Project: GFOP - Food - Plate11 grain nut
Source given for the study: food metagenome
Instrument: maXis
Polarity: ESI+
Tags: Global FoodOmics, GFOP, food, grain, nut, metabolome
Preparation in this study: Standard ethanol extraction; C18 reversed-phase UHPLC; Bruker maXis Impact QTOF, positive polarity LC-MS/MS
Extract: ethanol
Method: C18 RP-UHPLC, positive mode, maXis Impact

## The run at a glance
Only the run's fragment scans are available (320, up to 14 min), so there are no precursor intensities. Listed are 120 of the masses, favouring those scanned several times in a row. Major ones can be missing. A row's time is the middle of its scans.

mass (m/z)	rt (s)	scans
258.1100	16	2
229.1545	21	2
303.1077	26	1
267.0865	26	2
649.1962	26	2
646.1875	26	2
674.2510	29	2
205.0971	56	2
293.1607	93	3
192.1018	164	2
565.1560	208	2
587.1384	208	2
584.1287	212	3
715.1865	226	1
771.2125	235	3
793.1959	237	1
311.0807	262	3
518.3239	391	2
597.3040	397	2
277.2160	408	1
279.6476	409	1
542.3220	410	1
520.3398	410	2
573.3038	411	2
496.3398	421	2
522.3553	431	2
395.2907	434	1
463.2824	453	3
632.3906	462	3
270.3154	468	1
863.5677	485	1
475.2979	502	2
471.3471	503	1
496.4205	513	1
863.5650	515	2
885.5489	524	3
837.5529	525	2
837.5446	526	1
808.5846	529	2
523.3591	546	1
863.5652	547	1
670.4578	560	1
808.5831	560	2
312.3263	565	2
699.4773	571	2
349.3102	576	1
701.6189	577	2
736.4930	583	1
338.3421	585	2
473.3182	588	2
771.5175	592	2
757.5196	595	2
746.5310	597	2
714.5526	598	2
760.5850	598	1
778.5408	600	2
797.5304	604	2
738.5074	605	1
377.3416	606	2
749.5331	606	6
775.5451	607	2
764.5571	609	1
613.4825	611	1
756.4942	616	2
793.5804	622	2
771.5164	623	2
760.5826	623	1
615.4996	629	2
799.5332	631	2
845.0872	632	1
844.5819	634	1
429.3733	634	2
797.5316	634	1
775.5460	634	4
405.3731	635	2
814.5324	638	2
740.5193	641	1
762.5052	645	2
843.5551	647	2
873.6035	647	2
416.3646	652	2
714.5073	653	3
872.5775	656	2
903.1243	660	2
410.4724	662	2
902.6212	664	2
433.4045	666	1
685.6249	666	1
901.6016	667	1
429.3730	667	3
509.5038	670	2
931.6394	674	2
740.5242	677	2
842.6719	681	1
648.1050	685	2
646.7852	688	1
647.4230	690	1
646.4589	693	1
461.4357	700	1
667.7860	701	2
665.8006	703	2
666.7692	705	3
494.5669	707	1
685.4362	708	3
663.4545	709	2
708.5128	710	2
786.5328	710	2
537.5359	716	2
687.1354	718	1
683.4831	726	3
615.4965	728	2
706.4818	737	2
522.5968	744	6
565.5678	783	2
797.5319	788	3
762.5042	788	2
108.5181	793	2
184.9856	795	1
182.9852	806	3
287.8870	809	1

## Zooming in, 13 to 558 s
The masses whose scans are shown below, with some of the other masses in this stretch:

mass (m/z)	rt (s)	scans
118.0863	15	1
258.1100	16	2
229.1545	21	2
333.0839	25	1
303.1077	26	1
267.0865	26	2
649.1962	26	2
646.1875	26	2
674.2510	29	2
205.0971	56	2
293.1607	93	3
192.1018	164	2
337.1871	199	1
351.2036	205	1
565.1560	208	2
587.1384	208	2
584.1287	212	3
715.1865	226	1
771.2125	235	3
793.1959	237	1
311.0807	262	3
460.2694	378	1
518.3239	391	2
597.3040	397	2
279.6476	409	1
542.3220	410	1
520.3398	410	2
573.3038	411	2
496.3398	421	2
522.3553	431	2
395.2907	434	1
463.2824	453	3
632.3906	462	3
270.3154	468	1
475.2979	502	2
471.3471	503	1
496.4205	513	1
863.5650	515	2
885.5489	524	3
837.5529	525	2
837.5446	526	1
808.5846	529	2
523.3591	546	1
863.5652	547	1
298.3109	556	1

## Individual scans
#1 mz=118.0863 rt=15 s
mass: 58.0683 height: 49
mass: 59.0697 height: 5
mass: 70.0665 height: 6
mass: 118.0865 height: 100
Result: Ion formula C5H12NO2+; adduct and structure open.

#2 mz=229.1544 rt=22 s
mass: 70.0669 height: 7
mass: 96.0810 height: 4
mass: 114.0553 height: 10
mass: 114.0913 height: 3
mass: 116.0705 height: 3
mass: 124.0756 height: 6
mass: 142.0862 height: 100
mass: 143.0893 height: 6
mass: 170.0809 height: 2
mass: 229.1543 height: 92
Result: [M]+ of C11H21N2O3; best candidate, uncertain: Tmap, CC(C(=O)N1CCCC1C(=O)[O-])[N+](C)(C)C.
Peak assignments:
  m/z 114.0553 C5H8NO2+
  m/z 124.0756 C7H10NO+
  m/z 142.0862 C7H12NO2+ (loss of C4H9NO)
  m/z 229.1543 precursor
Possible structures (probability):
  0.69 Tmap, CC(C(=O)N1CCCC1C(=O)[O-])[N+](C)(C)C as [M]+
  0.03 C[N+](C)(C)CCC(=O)N1CCCC1C(=O)O as [M]+ (in silico)
  0.28 none of these

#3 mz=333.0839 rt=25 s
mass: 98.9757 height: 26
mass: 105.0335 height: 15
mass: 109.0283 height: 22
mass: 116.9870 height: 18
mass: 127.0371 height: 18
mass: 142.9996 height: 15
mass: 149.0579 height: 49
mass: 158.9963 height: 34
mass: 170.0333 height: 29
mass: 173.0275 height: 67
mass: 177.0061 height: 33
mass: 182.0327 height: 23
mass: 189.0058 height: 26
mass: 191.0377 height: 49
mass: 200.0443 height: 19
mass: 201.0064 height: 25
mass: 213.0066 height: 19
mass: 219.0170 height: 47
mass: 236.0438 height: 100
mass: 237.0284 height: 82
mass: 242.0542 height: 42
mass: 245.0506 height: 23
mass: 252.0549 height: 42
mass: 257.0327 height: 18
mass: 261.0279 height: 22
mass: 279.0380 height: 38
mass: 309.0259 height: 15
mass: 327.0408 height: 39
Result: Ranked ion formulas (unconfirmed): C12H18N2O7P+ 0.13.

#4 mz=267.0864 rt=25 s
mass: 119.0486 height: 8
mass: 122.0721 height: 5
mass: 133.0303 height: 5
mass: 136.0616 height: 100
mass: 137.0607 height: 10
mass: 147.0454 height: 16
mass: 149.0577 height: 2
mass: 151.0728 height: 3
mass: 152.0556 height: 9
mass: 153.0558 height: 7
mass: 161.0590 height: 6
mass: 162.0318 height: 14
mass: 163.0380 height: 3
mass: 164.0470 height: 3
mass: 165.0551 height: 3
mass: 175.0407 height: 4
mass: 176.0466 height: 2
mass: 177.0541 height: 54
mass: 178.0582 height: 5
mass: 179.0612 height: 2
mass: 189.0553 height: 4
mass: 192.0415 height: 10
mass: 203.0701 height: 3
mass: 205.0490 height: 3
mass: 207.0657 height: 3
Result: By mass alone: 153.0558 C8H9O3+, 137.0607 C8H9O2+.

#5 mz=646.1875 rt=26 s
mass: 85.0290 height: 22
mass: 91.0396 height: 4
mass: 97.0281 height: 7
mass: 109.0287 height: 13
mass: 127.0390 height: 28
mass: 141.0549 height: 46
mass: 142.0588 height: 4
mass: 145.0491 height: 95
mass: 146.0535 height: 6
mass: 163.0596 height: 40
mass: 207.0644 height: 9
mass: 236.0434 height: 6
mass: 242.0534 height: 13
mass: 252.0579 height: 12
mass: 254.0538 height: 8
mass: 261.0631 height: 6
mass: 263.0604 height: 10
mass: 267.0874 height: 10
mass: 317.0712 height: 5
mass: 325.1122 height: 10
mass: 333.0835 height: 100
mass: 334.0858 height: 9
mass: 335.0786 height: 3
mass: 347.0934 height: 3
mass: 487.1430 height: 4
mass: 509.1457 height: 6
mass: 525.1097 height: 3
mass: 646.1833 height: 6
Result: By mass alone: 109.0287 C6H5O2+, 85.0290 C4H5O2+.

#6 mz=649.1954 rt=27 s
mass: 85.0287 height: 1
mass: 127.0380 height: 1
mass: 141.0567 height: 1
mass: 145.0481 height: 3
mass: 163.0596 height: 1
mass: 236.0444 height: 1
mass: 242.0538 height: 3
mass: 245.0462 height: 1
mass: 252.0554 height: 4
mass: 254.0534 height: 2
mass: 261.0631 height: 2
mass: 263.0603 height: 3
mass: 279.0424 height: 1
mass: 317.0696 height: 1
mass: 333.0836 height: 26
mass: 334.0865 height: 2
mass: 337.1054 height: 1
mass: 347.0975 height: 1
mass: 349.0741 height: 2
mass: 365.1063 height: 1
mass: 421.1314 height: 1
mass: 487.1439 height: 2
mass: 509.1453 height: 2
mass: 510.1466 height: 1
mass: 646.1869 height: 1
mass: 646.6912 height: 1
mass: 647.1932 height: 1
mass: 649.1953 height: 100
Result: [M+Na]+ of C25H38O18; a weak lead is COc1cc(OC2OC(COC3OC(COC4OC(CO)C(O)C(O)C4O)C(O)C(O)C3O)C(O)C(O)C2O)ccc1O or something close to it.
Peak assignments:
  m/z 145.0481 C4H10NaO4+
  m/z 263.0603 C6H15O11+
  m/z 333.0836 C13H17O10+
  m/z 349.0741 C11H18NaO11+
  m/z 487.1439 C19H28NaO13+

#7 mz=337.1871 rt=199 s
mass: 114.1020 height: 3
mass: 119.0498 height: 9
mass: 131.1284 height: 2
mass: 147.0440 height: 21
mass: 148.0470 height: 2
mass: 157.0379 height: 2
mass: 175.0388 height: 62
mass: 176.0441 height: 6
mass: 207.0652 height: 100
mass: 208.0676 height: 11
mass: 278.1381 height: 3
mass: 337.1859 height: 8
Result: [M+H]+ of C16H24N4O4; best candidate, uncertain: Sinapoylagmatine, COc1cc(C=CC(=O)NCCCCN=C(N)N)cc(OC)c1O. Likely class: Cinnamic acids and derivatives.
Peak assignments:
  m/z 119.0498 C8H7O+
  m/z 147.0440 C9H7O2+
  m/z 175.0388 C10H7O3+
  m/z 207.0652 C11H11O4+
  m/z 337.1859 precursor
Possible structures for C16H24N4O4 [M+H]+ (probability):
  0.66 Sinapoylagmatine, COc1cc(C=CC(=O)NCCCCN=C(N)N)cc(OC)c1O
  0.34 none of these

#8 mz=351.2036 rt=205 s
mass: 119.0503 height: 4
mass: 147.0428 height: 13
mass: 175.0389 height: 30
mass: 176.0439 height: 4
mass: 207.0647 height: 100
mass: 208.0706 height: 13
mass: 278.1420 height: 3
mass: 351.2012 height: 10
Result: C17H27N4O4+; most likely C17H26N4O4 as [M+H]+. No structure assigned. Likely class: Cinnamic acids and derivatives.
Peak assignments:
  m/z 119.0503 C8H7O+
  m/z 147.0428 C7H5N3O+•
  m/z 175.0389 C10H7O3+
  m/z 351.2012 precursor
Possible structures for C17H26N4O4 [M+H]+ (probability):
  0.11 CNC(=N)NCCCCNC(=O)C=Cc1cc(OC)c(O)c(OC)c1 (in silico)
  0.89 none of these

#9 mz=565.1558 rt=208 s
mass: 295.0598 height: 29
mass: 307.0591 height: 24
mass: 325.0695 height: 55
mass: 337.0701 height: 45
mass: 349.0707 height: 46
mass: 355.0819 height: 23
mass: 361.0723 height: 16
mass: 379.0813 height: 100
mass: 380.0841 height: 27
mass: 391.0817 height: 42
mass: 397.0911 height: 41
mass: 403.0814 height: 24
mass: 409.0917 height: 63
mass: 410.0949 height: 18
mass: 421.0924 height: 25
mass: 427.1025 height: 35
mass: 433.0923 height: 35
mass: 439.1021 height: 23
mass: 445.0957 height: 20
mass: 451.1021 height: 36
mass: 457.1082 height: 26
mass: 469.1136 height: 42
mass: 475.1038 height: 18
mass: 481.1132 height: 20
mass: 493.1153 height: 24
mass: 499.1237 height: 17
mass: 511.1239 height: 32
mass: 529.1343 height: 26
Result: Ion formula C26H29O14+; adduct and structure open. Likely class: Flavonoids.
Peak assignments:
  m/z 295.0598 C17H11O5+
  m/z 307.0591 C18H11O5+
  m/z 337.0701 C19H13O6+
  m/z 355.0819 C19H15O7+
  m/z 397.0911 C21H17O8+
  m/z 403.0814 C23H15O7+
  m/z 421.0924 C23H17O8+
  m/z 427.1025 C22H19O9+
  m/z 433.0923 C24H17O8+
  m/z 439.1021 C23H19O9+
  m/z 451.1021 C24H19O9+
  m/z 469.1136 C24H21O10+
  m/z 475.1038 C26H19O9+
  m/z 481.1132 C25H21O10+
  m/z 493.1153 C26H21O10+
  m/z 499.1237 C25H23O11+
  m/z 511.1239 C26H23O11+ (loss of 3 H2O)
  m/z 529.1343 C26H25O12+ (loss of 2 H2O)

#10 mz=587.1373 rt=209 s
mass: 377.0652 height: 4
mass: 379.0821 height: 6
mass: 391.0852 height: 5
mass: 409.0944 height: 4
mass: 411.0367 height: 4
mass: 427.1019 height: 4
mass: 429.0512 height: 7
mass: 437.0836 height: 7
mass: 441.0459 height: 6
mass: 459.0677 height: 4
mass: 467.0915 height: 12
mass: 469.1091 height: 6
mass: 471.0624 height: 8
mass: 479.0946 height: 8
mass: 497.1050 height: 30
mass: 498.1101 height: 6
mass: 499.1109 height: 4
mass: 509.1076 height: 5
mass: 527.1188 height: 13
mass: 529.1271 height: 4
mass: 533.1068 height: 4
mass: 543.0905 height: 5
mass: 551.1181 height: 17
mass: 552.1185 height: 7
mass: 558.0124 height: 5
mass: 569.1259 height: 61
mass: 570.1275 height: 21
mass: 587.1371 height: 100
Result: [M+Na]+ of C26H28O14; best candidate, uncertain: Schaftoside, O=c1cc(-c2ccc(O)cc2)oc2c(C3OCC(O)C(O)C3O)c(O)c(C3OC(CO)C(O)C(O)C3O)c(O)c12. Likely class: Flavonoids.
Peak assignments:
  m/z 377.0652 C19H14NaO7+
  m/z 379.0821 C21H15O7+
  m/z 391.0852 C13H20NaO12+
  m/z 437.0836 C21H18NaO9+
  m/z 441.0459 C19H14NaO11+
  m/z 469.1091 C22H22NaO10+
  m/z 479.0946 C23H20NaO10+
  m/z 497.1050 C23H22NaO11+ (loss of C3H6O3)
  m/z 569.1259 C26H26NaO13+ (loss of H2O)
  m/z 587.1371 precursor
Possible structures for C26H28O14 [M+Na]+ (probability):
  0.57 Schaftoside, O=c1cc(-c2ccc(O)cc2)oc2c(C3OCC(O)C(O)C3O)c(O)c(C3OC(CO)C(O)C(O)C3O)c(O)c12
  0.11 Isoschaftoside, O=c1cc(-c2ccc(O)cc2)oc2c(C3OC(CO)C(O)C(O)C3O)c(O)c(C3OCC(O)C(O)C3O)c(O)c12
  0.03 COc1ccc(-c2cc(=O)c3c(O)c(C4OCC(O)C(O)C4O)c(O)c(C4OCC(O)C(O)C4O)c3o2)cc1O
  0.29 none of these

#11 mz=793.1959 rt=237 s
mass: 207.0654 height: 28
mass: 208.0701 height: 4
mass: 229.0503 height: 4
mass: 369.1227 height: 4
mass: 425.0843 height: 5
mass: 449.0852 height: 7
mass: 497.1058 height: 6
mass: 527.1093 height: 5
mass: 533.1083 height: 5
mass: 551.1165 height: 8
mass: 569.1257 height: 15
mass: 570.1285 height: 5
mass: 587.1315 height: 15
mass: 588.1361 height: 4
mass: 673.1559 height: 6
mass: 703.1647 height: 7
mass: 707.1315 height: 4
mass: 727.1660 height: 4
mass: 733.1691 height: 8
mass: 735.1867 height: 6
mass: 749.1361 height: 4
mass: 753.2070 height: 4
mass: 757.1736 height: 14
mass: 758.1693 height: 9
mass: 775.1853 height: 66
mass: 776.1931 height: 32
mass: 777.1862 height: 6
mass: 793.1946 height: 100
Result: [M+Na]+ of C37H38O18; a weak lead is COc1cc(C=CC(=O)OC2C(c3c(O)c(C4OC(CO)C(O)C(O)C4O)c4oc(-c5ccc(O)cc5)cc(=O)c4c3O)OCC(O)C2O)cc(OC)c1O or something close to it. Likely class: Flavonoids.
Peak assignments:
  m/z 207.0654 C11H11O4+
  m/z 229.0503 C13H9O4+
  m/z 425.0843 C20H18NaO9+
  m/z 497.1058 C23H22NaO11+
  m/z 569.1257 C26H26NaO13+
  m/z 749.1361 C34H30NaO18+ (loss of C3H8)
  m/z 753.2070 C37H37O17+ (loss of HNaO)
  m/z 775.1853 C37H36NaO17+ (loss of H2O)
  m/z 776.1931 C37H37NaO17+•
  m/z 793.1946 precursor

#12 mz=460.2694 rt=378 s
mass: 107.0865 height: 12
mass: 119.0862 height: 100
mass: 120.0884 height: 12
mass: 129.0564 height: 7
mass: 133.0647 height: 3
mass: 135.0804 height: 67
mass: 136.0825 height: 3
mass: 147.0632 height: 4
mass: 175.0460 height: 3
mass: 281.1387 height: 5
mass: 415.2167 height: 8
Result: By mass alone: 119.0862 C9H11+, 107.0865 C8H11+. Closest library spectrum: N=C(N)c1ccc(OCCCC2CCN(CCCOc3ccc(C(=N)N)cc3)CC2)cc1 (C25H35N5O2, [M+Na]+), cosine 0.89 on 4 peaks; too weak to name it.

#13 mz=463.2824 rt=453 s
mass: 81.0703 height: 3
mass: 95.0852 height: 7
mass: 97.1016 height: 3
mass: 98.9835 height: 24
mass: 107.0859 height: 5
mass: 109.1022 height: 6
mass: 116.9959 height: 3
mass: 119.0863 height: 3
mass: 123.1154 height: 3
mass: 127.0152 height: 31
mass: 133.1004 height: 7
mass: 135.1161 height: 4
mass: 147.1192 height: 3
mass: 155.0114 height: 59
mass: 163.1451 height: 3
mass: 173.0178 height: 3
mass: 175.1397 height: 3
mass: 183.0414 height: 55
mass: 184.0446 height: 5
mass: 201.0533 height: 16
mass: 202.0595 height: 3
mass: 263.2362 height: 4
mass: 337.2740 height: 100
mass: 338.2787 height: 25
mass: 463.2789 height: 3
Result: [M+H]+ of C23H43O7P; a weak lead is CCCCCC=CCC=CCCCCCCCC(=O)OCC(O)COP(=O)(O)OCC or something close to it. Likely class: Glycerophospholipids.
Peak assignments:
  m/z 95.0852 C7H11+
  m/z 98.9835 H4O4P+
  m/z 107.0859 C8H11+
  m/z 109.1022 C8H13+
  m/z 127.0152 C2H8O4P+
  m/z 155.0114 C3H8O5P+
  m/z 183.0414 C5H12O5P+
  m/z 201.0533 C5H14O6P+
  m/z 337.2740 C21H37O3+
  m/z 463.2789 precursor
Possible structures for C23H43O7P [M+H]+ (probability):
  0.41 CCCCCC=CCC=CCCCCCCCC(=O)OCC(O)COP(=O)(O)OCC
  0.05 CCCCCC=CCC=CCCCCCCCC(=O)OC(CO)COP(=O)(O)OCC (in silico)
  0.54 none of these

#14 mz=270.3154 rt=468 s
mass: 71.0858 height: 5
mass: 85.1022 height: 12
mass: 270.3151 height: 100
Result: Ion formula C18H40N+; adduct and structure open. Likely class: Organonitrogen compounds.
Peak assignments:
  m/z 71.0858 C5H11+
  m/z 85.1022 C6H13+
  m/z 270.3151 precursor

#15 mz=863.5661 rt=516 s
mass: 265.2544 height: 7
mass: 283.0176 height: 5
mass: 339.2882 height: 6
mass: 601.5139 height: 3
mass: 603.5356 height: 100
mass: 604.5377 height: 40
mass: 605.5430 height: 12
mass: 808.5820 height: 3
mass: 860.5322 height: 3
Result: C45H84O13P+; most likely C45H83O13P as [M+H]+. No structure assigned.
Peak assignments:
  m/z 265.2544 C18H33O+
  m/z 283.0176 C15H8O4P+
  m/z 339.2882 C21H39O3+
  m/z 603.5356 C39H71O4+

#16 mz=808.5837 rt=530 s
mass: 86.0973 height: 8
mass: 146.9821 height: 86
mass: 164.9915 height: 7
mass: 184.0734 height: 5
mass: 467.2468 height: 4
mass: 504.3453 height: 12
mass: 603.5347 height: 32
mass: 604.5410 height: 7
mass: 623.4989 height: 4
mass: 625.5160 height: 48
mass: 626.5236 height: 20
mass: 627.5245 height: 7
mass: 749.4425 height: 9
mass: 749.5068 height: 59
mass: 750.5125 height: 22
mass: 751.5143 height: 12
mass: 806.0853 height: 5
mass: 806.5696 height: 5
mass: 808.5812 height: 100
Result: C44H84NNaO8P+; most likely C44H84NO8P as [M+Na]+. No structure assigned. Likely class: Glycerophospholipids.
Peak assignments:
  m/z 86.0973 C5H12N+
  m/z 146.9821 C2H5NaO4P+
  m/z 626.5236 C35H74NNaO4P+
  m/z 749.5068 C41H75NaO8P+ (loss of C3H9N)
  m/z 808.5812 precursor

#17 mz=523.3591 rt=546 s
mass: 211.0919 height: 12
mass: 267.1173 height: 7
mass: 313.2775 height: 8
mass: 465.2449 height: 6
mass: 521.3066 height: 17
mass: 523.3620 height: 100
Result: Ion formula probably C28H52NaO7+. This scan alone may not settle the call.

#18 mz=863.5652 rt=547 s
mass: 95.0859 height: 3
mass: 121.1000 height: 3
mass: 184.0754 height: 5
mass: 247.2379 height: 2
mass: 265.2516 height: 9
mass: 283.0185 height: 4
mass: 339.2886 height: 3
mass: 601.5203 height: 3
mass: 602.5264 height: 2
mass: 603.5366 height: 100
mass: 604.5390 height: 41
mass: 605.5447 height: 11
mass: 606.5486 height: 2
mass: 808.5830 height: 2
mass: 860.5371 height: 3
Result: C45H84O13P+; most likely C45H83O13P as [M+H]+. No structure assigned.
Peak assignments:
  m/z 265.2516 C18H33O+
  m/z 603.5366 C39H71O4+

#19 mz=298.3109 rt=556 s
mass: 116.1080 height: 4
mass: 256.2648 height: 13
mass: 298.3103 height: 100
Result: C19H40NO+; most likely C19H39NO as [M+H]+. No structure assigned.
Peak assignments:
  m/z 116.1080 C6H14NO+
  m/z 256.2648 C16H34NO+ (loss of C3H6)
  m/z 298.3103 precursor

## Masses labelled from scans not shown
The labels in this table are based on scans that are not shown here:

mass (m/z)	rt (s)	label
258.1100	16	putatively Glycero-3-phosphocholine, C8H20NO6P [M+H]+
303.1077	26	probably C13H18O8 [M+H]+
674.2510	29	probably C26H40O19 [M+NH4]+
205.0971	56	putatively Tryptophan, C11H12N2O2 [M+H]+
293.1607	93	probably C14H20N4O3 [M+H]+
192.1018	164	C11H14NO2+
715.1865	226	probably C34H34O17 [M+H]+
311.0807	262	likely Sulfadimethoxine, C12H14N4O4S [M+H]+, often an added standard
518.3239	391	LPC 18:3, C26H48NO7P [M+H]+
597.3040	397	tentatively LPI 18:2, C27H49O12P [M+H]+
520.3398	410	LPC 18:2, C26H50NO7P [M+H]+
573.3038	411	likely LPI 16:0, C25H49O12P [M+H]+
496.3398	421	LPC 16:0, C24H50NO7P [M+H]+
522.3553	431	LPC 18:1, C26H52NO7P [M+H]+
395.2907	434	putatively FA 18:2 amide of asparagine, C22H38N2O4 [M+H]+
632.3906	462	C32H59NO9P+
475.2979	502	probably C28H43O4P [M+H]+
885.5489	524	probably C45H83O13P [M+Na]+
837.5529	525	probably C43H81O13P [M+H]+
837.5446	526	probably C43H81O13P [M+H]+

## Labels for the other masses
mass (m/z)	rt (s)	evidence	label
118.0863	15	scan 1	probably C5H12NO2+
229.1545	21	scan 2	tentatively Tmap, C11H21N2O3 [M]+
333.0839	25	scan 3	unknown
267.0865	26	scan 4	unknown
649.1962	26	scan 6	tentatively COc1cc(OC2OC(COC3OC(COC4OC(CO)C(O)C(O)C4O)C(O)C(O)C3O)C(O)C(O)C2O)ccc1O or an isomer, C25H38O18 [M+Na]+
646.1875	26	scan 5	unknown
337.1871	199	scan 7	tentatively Sinapoylagmatine, C16H24N4O4 [M+H]+
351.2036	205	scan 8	probably C17H26N4O4 [M+H]+
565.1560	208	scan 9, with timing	probably [M+H]+ of the molecule that gives 587.1384 (tentatively Schaftoside)
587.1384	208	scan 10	tentatively Schaftoside, C26H28O14 [M+Na]+
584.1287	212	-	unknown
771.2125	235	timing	probably [M+H]+ of the molecule that gives 793.1959 (C37H38O18)
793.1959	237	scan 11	tentatively COc1cc(C=CC(=O)OC2C(c3c(O)c(C4OC(CO)C(O)C(O)C4O)c4oc(-c5ccc(O)cc5)cc(=O)c4c3O)OCC(O)C2O)cc(OC)c1O or an isomer, C37H38O18 [M+Na]+
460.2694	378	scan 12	unknown
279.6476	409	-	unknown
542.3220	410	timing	probably [M+Na]+ of the molecule that gives 520.3398 (LPC 18:2)
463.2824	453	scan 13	tentatively CCCCCC=CCC=CCCCCCCCC(=O)OCC(O)COP(=O)(O)OCC or an isomer, C23H43O7P [M+H]+
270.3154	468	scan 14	C18H40N+
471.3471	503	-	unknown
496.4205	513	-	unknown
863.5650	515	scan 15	probably C45H83O13P [M+H]+
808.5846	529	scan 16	probably C44H84NO8P [M+Na]+
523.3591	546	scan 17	tentatively C28H52NaO7+
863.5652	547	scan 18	probably C45H83O13P [M+H]+
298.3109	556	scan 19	probably C19H39NO [M+H]+

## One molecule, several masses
- At 208 s, 2 masses probably come from one molecule, tentatively Schaftoside (C26H28O14): 587.1384 [M+Na]+ and 565.1560 [M+H]+.
- At 237 s, 2 masses probably come from one molecule, tentatively COc1cc(C=CC(=O)OC2C(c3c(O)c(C4OC(CO)C(O)C(O)C4O)c4oc(-c5ccc(O)cc5)cc(=O)c4c3O)OCC(O)C2O)cc(OC)c1O or an isomer (C37H38O18): 793.1959 [M+Na]+ and 771.2125 [M+H]+.
- At 410 s, 2 masses probably come from one molecule, LPC 18:2 (C26H50NO7P): 520.3398 [M+H]+ and 542.3220 [M+Na]+.